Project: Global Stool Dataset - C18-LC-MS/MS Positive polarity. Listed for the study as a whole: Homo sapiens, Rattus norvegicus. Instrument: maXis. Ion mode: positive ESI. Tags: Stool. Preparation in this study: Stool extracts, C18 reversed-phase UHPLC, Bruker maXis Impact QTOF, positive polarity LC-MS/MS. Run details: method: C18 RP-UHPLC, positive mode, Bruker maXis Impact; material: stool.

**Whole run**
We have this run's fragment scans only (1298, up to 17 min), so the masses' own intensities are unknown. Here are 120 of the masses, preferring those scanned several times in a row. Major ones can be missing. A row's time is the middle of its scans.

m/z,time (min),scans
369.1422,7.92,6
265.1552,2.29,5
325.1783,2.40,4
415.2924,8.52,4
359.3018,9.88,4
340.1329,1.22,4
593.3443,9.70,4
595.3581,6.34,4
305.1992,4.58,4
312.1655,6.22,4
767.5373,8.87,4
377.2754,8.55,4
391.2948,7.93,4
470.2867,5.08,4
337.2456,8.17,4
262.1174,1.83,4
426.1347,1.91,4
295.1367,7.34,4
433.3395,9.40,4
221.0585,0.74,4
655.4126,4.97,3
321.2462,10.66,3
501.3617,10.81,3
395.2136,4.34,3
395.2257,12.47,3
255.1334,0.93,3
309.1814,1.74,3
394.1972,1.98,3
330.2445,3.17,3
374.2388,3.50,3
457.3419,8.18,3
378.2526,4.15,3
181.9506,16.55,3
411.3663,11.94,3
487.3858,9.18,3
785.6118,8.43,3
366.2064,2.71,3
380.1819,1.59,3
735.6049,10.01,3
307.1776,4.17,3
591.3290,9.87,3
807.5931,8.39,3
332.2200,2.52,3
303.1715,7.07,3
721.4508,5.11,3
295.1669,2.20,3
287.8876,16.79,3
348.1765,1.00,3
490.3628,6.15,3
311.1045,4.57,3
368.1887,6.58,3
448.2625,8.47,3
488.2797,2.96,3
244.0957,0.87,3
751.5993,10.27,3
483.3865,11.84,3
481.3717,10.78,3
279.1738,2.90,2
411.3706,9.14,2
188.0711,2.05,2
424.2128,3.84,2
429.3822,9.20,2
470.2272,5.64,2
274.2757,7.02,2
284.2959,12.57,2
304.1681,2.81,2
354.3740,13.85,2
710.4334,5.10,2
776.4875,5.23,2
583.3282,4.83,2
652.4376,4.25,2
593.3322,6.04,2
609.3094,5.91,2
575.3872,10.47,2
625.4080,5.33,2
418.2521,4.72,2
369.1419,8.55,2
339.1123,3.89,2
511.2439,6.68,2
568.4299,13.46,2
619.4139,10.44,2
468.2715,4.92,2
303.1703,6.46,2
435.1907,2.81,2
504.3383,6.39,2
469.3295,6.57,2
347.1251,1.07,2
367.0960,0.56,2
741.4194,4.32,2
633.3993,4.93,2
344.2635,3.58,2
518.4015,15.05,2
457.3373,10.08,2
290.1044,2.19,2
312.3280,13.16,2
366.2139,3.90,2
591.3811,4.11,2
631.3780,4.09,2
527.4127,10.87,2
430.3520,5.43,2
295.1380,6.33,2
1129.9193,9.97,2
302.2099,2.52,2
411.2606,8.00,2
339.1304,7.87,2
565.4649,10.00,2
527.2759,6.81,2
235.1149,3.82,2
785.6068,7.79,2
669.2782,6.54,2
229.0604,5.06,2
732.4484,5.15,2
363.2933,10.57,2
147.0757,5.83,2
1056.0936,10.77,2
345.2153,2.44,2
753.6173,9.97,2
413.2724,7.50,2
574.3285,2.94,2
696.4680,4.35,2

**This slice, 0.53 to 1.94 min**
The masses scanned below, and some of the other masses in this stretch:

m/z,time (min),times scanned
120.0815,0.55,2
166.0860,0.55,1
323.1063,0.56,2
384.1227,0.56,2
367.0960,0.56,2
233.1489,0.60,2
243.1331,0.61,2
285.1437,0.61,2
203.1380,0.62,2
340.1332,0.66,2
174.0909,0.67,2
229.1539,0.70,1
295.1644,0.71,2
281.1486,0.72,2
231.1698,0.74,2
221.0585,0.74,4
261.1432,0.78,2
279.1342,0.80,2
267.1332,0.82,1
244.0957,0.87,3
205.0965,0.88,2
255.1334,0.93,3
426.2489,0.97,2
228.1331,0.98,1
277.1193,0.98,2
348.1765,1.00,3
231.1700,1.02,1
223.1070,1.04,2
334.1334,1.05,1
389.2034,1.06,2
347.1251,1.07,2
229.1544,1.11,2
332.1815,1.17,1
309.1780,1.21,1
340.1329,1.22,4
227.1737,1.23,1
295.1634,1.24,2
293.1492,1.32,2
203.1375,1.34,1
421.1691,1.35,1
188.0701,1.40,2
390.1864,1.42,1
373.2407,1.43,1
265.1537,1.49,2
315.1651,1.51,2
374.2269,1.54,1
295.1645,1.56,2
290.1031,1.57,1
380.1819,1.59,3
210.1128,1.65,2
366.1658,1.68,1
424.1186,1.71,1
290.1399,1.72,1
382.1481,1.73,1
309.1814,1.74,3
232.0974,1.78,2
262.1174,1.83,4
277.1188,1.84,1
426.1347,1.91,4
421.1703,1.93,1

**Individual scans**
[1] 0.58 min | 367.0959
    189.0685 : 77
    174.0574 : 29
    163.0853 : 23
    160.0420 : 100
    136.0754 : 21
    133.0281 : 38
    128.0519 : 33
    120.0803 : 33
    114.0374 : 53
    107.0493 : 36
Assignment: Likely formula C16H18N2O6S ([M+H]+, ion C16H19N2O6S+).
Assigned peaks:
  174.0574: C7H12NO2S+
  163.0853: C9H11N2O+
  160.0420: C6H10NO2S+
  136.0754: C8H10NO+
  133.0281: C8H5O2+
  128.0519: C6H10NS+
  120.0803: C8H10N+
  114.0374: C5H8NS+
  107.0493: C7H7O+

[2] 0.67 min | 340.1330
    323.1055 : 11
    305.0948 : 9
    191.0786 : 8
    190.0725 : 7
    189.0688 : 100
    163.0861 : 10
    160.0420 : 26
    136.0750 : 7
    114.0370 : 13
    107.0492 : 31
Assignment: [M+H]+ of C15H21N3O4S; best candidate, uncertain: CC1(C)SC(CNC(=O)C(N)c2ccc(O)cc2)NC1C(=O)O.
Assigned peaks:
  323.1055: C15H19N2O4S+ (NH3 lost)
  305.0948: C15H17N2O3S+ (H2O + NH3 lost)
  189.0688: C7H13N2O2S+
  163.0861: C9H11N2O+
  160.0420: C6H10NO2S+
  136.0750: C8H10NO+
  114.0370: C5H8NS+
  107.0492: C7H7O+
Candidates for C15H21N3O4S [M+H]+, with the chance of each:
  CC1(C)SC(CNC(=O)C(N)c2ccc(O)cc2)NC1C(=O)O (62%)
  not listed (38%)

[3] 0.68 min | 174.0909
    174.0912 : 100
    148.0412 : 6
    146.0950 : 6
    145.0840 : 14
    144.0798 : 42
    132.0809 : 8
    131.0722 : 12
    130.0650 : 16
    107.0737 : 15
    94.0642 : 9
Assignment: Composition C11H12NO+; not identified further.
Assigned peaks:
  174.0912: precursor
  146.0950: C10H12N+ (CO lost)
  144.0798: C10H10N+ (CH2O lost)
  132.0809: C9H10N+ (C2H2O lost)
  130.0650: C9H8N+ (C2H4O lost)
  94.0642: C6H8N+ (C5H4O lost)
Candidates, with the chance of each:
  C[n+]1cccc(Cc2ccco2)c1 as [M]+ (in silico) (6%)
  5-(furan-2-ylmethyl)-2-methylpyridine, Cc1ccc(Cc2ccco2)cn1 as [M+H]+ (4%)
  not listed (90%)

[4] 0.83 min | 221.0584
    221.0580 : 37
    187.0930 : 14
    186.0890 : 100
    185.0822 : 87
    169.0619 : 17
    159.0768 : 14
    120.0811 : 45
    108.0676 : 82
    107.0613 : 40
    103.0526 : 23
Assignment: Likely formula C10H9ClN4 ([M+H]+, ion C10H10ClN4+).
Assigned peaks:
  221.0580: precursor
  185.0822: C10H9N4+ (HCl lost)
  120.0811: C8H10N+
  107.0613: C6H7N2+
Candidates for C10H9ClN4 [M+H]+, with the chance of each:
  4-N-(6-chloropyridazin-3-yl)benzene-1,4-diamine, Nc1ccc(Nc2ccc(Cl)nn2)cc1 (11%)
  Nc1ccc(Nc2nccc(Cl)n2)cc1 (in silico) (5%)
  not listed (84%)

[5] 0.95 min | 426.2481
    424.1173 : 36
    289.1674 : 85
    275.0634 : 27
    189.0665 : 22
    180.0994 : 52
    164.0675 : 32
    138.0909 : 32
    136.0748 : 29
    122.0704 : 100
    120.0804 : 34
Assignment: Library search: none. Formula: undetermined. By mass alone: 120.0804 C8H10N+.

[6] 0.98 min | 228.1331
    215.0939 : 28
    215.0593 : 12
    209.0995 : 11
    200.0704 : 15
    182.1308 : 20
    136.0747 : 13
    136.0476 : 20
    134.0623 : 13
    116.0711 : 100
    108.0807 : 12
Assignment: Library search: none. Tentative formulas, best first: C10H18N3O3+, score 0.29. By mass alone: 116.0711 C5H10NO2+, 108.0807 C7H10N+.

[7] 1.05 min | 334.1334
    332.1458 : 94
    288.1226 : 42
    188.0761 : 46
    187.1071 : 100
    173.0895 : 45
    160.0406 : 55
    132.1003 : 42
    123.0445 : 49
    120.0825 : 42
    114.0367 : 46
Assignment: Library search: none. Formula: undetermined. Neutral losses: C6H10O4 to 188.0761. By mass alone: 123.0445 C7H7O2+.

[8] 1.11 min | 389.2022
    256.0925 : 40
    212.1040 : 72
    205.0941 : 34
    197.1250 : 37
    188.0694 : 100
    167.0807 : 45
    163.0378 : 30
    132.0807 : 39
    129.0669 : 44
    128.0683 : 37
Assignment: Tentative composition C16H29N4O7+. This scan alone may not settle the call.
Assigned peaks:
  256.0925: C10H14N3O5+
  197.1250: C5H17N4O4+
  188.0694: C11H10NO2+
  167.0807: C8H11N2O2+
  163.0378: C9H7O3+
  132.0807: C9H10N+
  129.0669: C5H9N2O2+

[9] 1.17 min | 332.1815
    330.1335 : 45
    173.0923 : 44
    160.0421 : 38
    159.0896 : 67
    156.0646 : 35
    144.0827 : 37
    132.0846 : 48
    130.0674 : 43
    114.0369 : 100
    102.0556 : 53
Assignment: Composition C14H26N3O6+; not identified further. This scan alone may not settle the call.

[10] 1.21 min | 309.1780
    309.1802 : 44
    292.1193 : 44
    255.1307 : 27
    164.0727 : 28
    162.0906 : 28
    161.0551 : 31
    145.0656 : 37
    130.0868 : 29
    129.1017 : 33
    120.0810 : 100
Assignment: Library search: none. Formula: undetermined. By mass alone: 130.0868 C6H12NO2+.

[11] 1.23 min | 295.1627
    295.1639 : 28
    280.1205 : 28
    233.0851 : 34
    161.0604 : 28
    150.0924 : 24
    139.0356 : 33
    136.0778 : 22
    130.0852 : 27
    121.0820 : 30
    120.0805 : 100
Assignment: Tentative composition C15H23N2O4+. This scan alone may not settle the call.
Assigned peaks:
  295.1639: precursor
  161.0604: C10H9O2+
  130.0852: C6H12NO2+
  120.0805: C8H10N+

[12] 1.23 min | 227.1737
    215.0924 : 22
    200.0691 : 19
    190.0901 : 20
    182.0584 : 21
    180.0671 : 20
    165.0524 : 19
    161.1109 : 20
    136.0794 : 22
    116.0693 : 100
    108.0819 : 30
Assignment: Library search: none. Formula: undetermined. By mass alone: 116.0693 C5H10NO2+.

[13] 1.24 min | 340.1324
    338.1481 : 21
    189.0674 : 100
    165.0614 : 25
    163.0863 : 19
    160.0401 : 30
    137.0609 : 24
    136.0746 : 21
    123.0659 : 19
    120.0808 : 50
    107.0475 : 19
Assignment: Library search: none. Formula: undetermined. By mass alone: 120.0808 C8H10N+.

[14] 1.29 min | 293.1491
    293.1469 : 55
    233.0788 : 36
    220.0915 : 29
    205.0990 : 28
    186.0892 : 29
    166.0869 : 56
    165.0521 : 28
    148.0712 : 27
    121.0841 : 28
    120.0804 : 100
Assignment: Tentative composition C15H21N2O4+.

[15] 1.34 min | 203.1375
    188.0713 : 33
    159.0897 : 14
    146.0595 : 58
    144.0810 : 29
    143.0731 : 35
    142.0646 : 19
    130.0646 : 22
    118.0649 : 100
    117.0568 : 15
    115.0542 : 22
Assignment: [M+H]+ of C9H18N2O3; a weak lead is Ala-Leu, CC(C)CC(NC(=O)C(C)N)C(=O)O or something close to it. Some main peaks are unassigned, so the spectrum may be mixed.

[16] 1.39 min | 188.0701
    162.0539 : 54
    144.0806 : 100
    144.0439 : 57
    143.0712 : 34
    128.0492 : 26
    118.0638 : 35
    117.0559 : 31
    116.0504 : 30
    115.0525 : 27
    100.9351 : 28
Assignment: Composition C11H10NO2+; not identified further.
Assigned peaks:
  162.0539: C9H8NO2+ (C2H2 lost)
  144.0806: C10H10N+ (CO2 lost)
  144.0439: C9H6NO+ (C2H4O lost)
  128.0492: C9H6N+ (C2H4O2 lost)
  118.0638: C8H8N+ (C3H2O2 lost)
  116.0504: C8H6N+ (C3H4O2 lost)

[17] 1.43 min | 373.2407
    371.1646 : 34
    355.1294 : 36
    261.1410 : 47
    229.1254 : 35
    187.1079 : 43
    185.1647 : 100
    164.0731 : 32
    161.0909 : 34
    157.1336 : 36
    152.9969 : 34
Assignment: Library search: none. Formula: undetermined. By mass alone: 161.0909 C6H13N2O3+.

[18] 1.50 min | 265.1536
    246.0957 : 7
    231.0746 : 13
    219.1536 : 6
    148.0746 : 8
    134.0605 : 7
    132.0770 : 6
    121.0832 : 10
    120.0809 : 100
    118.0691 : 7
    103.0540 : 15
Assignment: Likely formula C14H20N2O3 ([M+H]+, ion C14H21N2O3+).
Assigned peaks:
  148.0746: C9H10NO+
  134.0605: C8H8NO+
  120.0809: C8H10N+
  103.0540: C8H7+

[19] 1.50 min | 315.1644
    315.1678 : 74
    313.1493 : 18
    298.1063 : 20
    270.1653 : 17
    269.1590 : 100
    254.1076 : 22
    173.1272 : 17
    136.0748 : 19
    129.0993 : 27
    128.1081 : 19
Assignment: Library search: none. Tentative formulas, best first: C13H23N4O5+, score 0.14. Neutral losses: CH2O2 to 269.1590.

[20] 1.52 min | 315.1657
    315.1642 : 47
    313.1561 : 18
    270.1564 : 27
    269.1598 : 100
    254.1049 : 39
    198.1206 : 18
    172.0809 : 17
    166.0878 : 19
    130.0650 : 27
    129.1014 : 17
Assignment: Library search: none. Formula: undetermined. Neutral losses: CH2O2 to 269.1598. By mass alone: 130.0650 C9H8N+.

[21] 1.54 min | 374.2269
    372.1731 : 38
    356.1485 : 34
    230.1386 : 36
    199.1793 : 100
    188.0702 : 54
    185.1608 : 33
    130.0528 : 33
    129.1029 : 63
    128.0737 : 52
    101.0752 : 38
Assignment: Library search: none. Formula: undetermined. By mass alone: 129.1029 C6H13N2O+.

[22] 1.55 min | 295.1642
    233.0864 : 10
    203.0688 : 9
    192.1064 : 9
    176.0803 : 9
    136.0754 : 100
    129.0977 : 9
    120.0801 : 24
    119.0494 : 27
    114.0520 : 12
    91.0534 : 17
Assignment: [M+H]+ of C15H22N2O4; a weak lead is Ile-Tyr, CCC(C)C(N)C(=O)NC(Cc1ccc(O)cc1)C(=O)O or something close to it.
Assigned peaks:
  203.0688: C12H11O3+
  136.0754: C8H10NO+
  120.0801: C8H10N+
  119.0494: C8H7O+
  91.0534: C7H7+

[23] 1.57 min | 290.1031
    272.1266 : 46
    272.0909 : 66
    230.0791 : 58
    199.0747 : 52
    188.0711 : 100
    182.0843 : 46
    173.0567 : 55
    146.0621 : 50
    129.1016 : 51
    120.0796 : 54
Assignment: Tentative composition C15H16NO5+.

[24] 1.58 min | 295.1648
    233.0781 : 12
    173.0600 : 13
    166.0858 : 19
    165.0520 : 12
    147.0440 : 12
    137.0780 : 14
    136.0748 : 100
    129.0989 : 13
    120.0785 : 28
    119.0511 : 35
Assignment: [M+H]+ of C15H22N2O4; a weak lead is Ile-Tyr, CCC(C)C(N)C(=O)NC(Cc1ccc(O)cc1)C(=O)O or something close to it. Class: Carboxylic acids and derivatives.
Assigned peaks:
  166.0858: C9H12NO2+
  147.0440: C9H7O2+
  136.0748: C8H10NO+

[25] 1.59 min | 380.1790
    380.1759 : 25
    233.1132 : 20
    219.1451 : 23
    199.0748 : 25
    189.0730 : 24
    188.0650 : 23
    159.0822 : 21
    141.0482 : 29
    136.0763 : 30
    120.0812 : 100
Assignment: Tentative composition C16H27N3NaO6+. Another ion of the same compound would help confirm this.
Assigned peaks:
  380.1759: precursor
  219.1451: C11H20N2NaO+
  199.0748: C13H11O2+
  189.0730: C6H14NaO5+
  136.0763: C8H10NO+
  120.0812: C8H10N+

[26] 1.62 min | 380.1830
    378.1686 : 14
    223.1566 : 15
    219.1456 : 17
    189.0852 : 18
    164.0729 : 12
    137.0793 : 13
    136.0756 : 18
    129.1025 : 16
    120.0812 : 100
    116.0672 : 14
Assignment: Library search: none. Formula: undetermined. By mass alone: 120.0812 C8H10N+.

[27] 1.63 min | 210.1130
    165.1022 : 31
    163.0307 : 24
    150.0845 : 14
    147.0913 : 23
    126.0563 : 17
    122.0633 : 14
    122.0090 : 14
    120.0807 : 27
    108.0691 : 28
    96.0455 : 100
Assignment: Likely formula C11H15NO3 ([M+H]+, ion C11H16NO3+). Some main peaks are unassigned, so the spectrum may be mixed.

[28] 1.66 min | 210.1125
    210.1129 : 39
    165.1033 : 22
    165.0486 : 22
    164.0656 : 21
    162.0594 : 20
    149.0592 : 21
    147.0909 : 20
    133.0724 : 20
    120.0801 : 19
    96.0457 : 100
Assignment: Tentative composition C11H16NO3+. This scan alone may not settle the call. Some main peaks are unassigned, so the spectrum may be mixed.

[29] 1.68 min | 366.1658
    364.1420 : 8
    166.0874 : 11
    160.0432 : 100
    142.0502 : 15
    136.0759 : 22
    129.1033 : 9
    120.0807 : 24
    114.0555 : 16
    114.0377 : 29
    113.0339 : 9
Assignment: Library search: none. Formula: undetermined. By mass alone: 120.0807 C8H10N+, 114.0555 C5H8NO2+.

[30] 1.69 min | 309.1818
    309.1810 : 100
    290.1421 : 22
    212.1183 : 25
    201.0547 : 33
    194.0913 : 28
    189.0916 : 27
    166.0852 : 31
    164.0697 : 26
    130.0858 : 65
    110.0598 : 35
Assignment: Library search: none. Formula: undetermined.

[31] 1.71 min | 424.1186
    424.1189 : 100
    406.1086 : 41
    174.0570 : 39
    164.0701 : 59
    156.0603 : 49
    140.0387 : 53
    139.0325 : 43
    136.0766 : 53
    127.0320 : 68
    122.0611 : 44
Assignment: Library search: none. Tentative formulas, best first: C18H22N3O7S+, score 0.15. Neutral losses: H2O to 406.1086. By mass alone: 136.0766 C8H10NO+.

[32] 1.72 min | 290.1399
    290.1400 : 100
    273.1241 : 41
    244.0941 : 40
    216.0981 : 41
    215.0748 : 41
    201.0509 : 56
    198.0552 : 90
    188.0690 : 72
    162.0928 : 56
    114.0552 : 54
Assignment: Tentative composition C16H20NO4+.

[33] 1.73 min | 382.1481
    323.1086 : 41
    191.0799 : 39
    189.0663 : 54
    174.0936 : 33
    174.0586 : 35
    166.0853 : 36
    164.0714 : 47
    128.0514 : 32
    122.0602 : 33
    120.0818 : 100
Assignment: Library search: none. Formula: undetermined. By mass alone: 120.0818 C8H10N+.

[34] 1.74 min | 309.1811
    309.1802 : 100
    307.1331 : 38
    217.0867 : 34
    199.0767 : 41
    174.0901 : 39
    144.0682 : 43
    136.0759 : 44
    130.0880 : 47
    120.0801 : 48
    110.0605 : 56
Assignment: Tentative composition C16H25N2O4+.

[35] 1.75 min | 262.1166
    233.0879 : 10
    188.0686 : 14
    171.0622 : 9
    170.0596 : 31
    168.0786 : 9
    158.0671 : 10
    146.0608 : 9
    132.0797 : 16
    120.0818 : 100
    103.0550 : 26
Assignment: Likely formula C13H15N3O3 ([M+H]+, ion C13H16N3O3+). This scan alone may not settle the call.
Assigned peaks:
  188.0686: C11H10NO2+ (C2H6N2O lost)
  170.0596: C11H8NO+ (C2H8N2O2 lost)
  146.0608: C9H8NO+
  132.0797: C9H10N+
  120.0818: C8H10N+
  103.0550: C8H7+
Candidates for C13H15N3O3 [M+H]+, with the chance of each:
  Glycyl-tryptophan, NCC(=O)NC(Cc1c[nH]c2ccccc12)C(=O)O (32%)
  3-(1H-indol-3-yl)-2-(methylcarbamoylamino)propanoic acid, CNC(=O)NC(Cc1c[nH]c2ccccc12)C(=O)O (8%)
  not listed (60%)

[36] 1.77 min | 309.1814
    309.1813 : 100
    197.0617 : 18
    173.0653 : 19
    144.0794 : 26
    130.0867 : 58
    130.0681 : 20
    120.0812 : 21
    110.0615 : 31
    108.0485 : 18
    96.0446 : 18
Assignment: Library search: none. Formula: undetermined. By mass alone: 130.0867 C6H12NO2+, 120.0812 C8H10N+.

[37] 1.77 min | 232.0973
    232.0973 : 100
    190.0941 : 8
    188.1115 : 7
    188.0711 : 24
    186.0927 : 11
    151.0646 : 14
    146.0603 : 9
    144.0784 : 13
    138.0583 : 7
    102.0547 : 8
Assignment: Tentative composition C13H14NO3+.

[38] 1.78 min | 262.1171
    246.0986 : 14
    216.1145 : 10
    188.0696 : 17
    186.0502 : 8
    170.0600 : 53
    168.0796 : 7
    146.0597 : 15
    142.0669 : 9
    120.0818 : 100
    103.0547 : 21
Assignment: Likely formula C13H15N3O3 ([M+H]+, ion C13H16N3O3+). This scan alone may not settle the call.
Assigned peaks:
  188.0696: C11H10NO2+ (C2H6N2O lost)
  170.0600: C11H8NO+ (C2H8N2O2 lost)
  168.0796: C12H10N+ (CH6N2O3 lost)
  146.0597: C9H8NO+
  120.0818: C8H10N+
  103.0547: C8H7+
Candidates for C13H15N3O3 [M+H]+, with the chance of each:
  Glycyl-tryptophan, NCC(=O)NC(Cc1c[nH]c2ccccc12)C(=O)O (35%)
  3-(1H-indol-3-yl)-2-(methylcarbamoylamino)propanoic acid, CNC(=O)NC(Cc1c[nH]c2ccccc12)C(=O)O (9%)
  not listed (56%)

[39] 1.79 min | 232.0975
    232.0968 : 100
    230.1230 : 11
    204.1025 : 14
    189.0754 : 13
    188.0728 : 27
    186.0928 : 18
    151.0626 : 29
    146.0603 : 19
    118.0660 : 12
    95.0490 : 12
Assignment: Tentative composition C13H14NO3+. This scan alone may not settle the call.

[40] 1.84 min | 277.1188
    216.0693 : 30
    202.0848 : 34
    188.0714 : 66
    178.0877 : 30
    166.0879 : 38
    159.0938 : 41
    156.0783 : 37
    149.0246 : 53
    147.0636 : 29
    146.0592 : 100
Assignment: Likely formula C14H16N2O4 ([M+H]+, ion C14H17N2O4+).

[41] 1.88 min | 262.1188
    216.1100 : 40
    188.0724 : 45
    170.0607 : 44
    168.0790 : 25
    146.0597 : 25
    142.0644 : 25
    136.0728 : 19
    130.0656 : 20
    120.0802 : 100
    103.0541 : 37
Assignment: Tentative composition C13H16N3O3+.
Assigned peaks:
  170.0607: C11H8NO+ (C2H8N2O2 lost)
  168.0790: C12H10N+ (CH6N2O3 lost)
  146.0597: C9H8NO+
  142.0644: C10H8N+
  130.0656: C9H8N+
  120.0802: C8H10N+
  103.0541: C8H7+
Candidates for C13H15N3O3 [M+H]+, with the chance of each:
  Glycyl-tryptophan, NCC(=O)NC(Cc1c[nH]c2ccccc12)C(=O)O (21%)
  not listed (79%)

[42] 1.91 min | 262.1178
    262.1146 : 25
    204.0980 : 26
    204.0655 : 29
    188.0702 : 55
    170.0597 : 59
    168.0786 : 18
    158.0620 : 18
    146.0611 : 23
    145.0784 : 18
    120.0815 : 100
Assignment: [M+H]+ of C13H15N3O3; a weak lead is Glycyl-tryptophan, NCC(=O)NC(Cc1c[nH]c2ccccc12)C(=O)O or something close to it.
Assigned peaks:
  204.0655: C11H10NO3+ (C2H6N2 lost)
  188.0702: C11H10NO2+ (C2H6N2O lost)
  170.0597: C11H8NO+ (C2H8N2O2 lost)
  120.0815: C8H10N+

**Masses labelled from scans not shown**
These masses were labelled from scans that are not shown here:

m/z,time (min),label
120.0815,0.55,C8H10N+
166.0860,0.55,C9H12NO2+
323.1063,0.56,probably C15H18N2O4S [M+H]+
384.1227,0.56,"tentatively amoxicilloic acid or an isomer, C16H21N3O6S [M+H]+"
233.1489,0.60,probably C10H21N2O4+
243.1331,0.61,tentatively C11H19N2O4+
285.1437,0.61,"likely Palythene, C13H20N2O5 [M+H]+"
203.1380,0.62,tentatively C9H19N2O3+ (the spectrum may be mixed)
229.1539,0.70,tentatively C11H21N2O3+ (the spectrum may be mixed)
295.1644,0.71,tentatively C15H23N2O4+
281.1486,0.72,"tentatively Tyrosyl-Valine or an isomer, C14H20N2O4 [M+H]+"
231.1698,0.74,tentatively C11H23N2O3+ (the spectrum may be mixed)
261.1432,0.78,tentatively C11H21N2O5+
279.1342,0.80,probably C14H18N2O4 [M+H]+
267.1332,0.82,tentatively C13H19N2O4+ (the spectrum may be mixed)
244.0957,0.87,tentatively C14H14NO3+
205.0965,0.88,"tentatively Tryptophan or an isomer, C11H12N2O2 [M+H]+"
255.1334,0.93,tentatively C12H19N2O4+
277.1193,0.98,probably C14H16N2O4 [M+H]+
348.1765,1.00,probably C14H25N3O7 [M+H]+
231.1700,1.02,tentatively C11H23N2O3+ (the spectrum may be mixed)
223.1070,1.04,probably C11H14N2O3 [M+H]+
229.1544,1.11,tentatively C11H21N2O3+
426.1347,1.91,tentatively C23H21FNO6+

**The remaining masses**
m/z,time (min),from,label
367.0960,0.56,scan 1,probably C16H18N2O6S [M+H]+
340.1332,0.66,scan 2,"tentatively CC1(C)SC(CNC(=O)C(N)c2ccc(O)cc2)NC1C(=O)O, C15H21N3O4S [M+H]+"
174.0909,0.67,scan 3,C11H12NO+
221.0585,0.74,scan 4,probably C10H9ClN4 [M+H]+
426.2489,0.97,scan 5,unknown
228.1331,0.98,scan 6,unknown
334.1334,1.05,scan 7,unknown
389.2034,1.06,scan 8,tentatively C16H29N4O7+
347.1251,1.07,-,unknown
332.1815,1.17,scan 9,probably C14H26N3O6+
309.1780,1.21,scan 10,unknown
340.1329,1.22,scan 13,unknown
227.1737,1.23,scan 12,unknown
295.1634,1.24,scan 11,tentatively C15H23N2O4+
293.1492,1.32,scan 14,tentatively C15H21N2O4+
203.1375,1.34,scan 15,"tentatively Ala-Leu or an isomer, C9H18N2O3 [M+H]+ (the spectrum may be mixed)"
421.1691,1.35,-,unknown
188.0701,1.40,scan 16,C11H10NO2+
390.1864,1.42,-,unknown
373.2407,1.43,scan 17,unknown
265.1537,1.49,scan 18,probably C14H20N2O3 [M+H]+
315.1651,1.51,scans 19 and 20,unknown
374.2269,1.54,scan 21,unknown
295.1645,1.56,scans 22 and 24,"tentatively Ile-Tyr or an isomer, C15H22N2O4 [M+H]+"
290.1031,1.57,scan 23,tentatively C15H16NO5+
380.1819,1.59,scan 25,tentatively C16H27N3NaO6+
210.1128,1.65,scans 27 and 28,probably C11H15NO3 [M+H]+ (the spectrum may be mixed)
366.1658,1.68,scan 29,unknown
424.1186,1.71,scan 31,unknown
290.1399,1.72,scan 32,tentatively C16H20NO4+
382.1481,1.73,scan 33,unknown
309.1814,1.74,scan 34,tentatively C16H25N2O4+
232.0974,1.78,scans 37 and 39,tentatively C13H14NO3+
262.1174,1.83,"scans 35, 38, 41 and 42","tentatively Glycyl-tryptophan or an isomer, C13H15N3O3 [M+H]+"
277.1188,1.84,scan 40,probably C14H16N2O4 [M+H]+
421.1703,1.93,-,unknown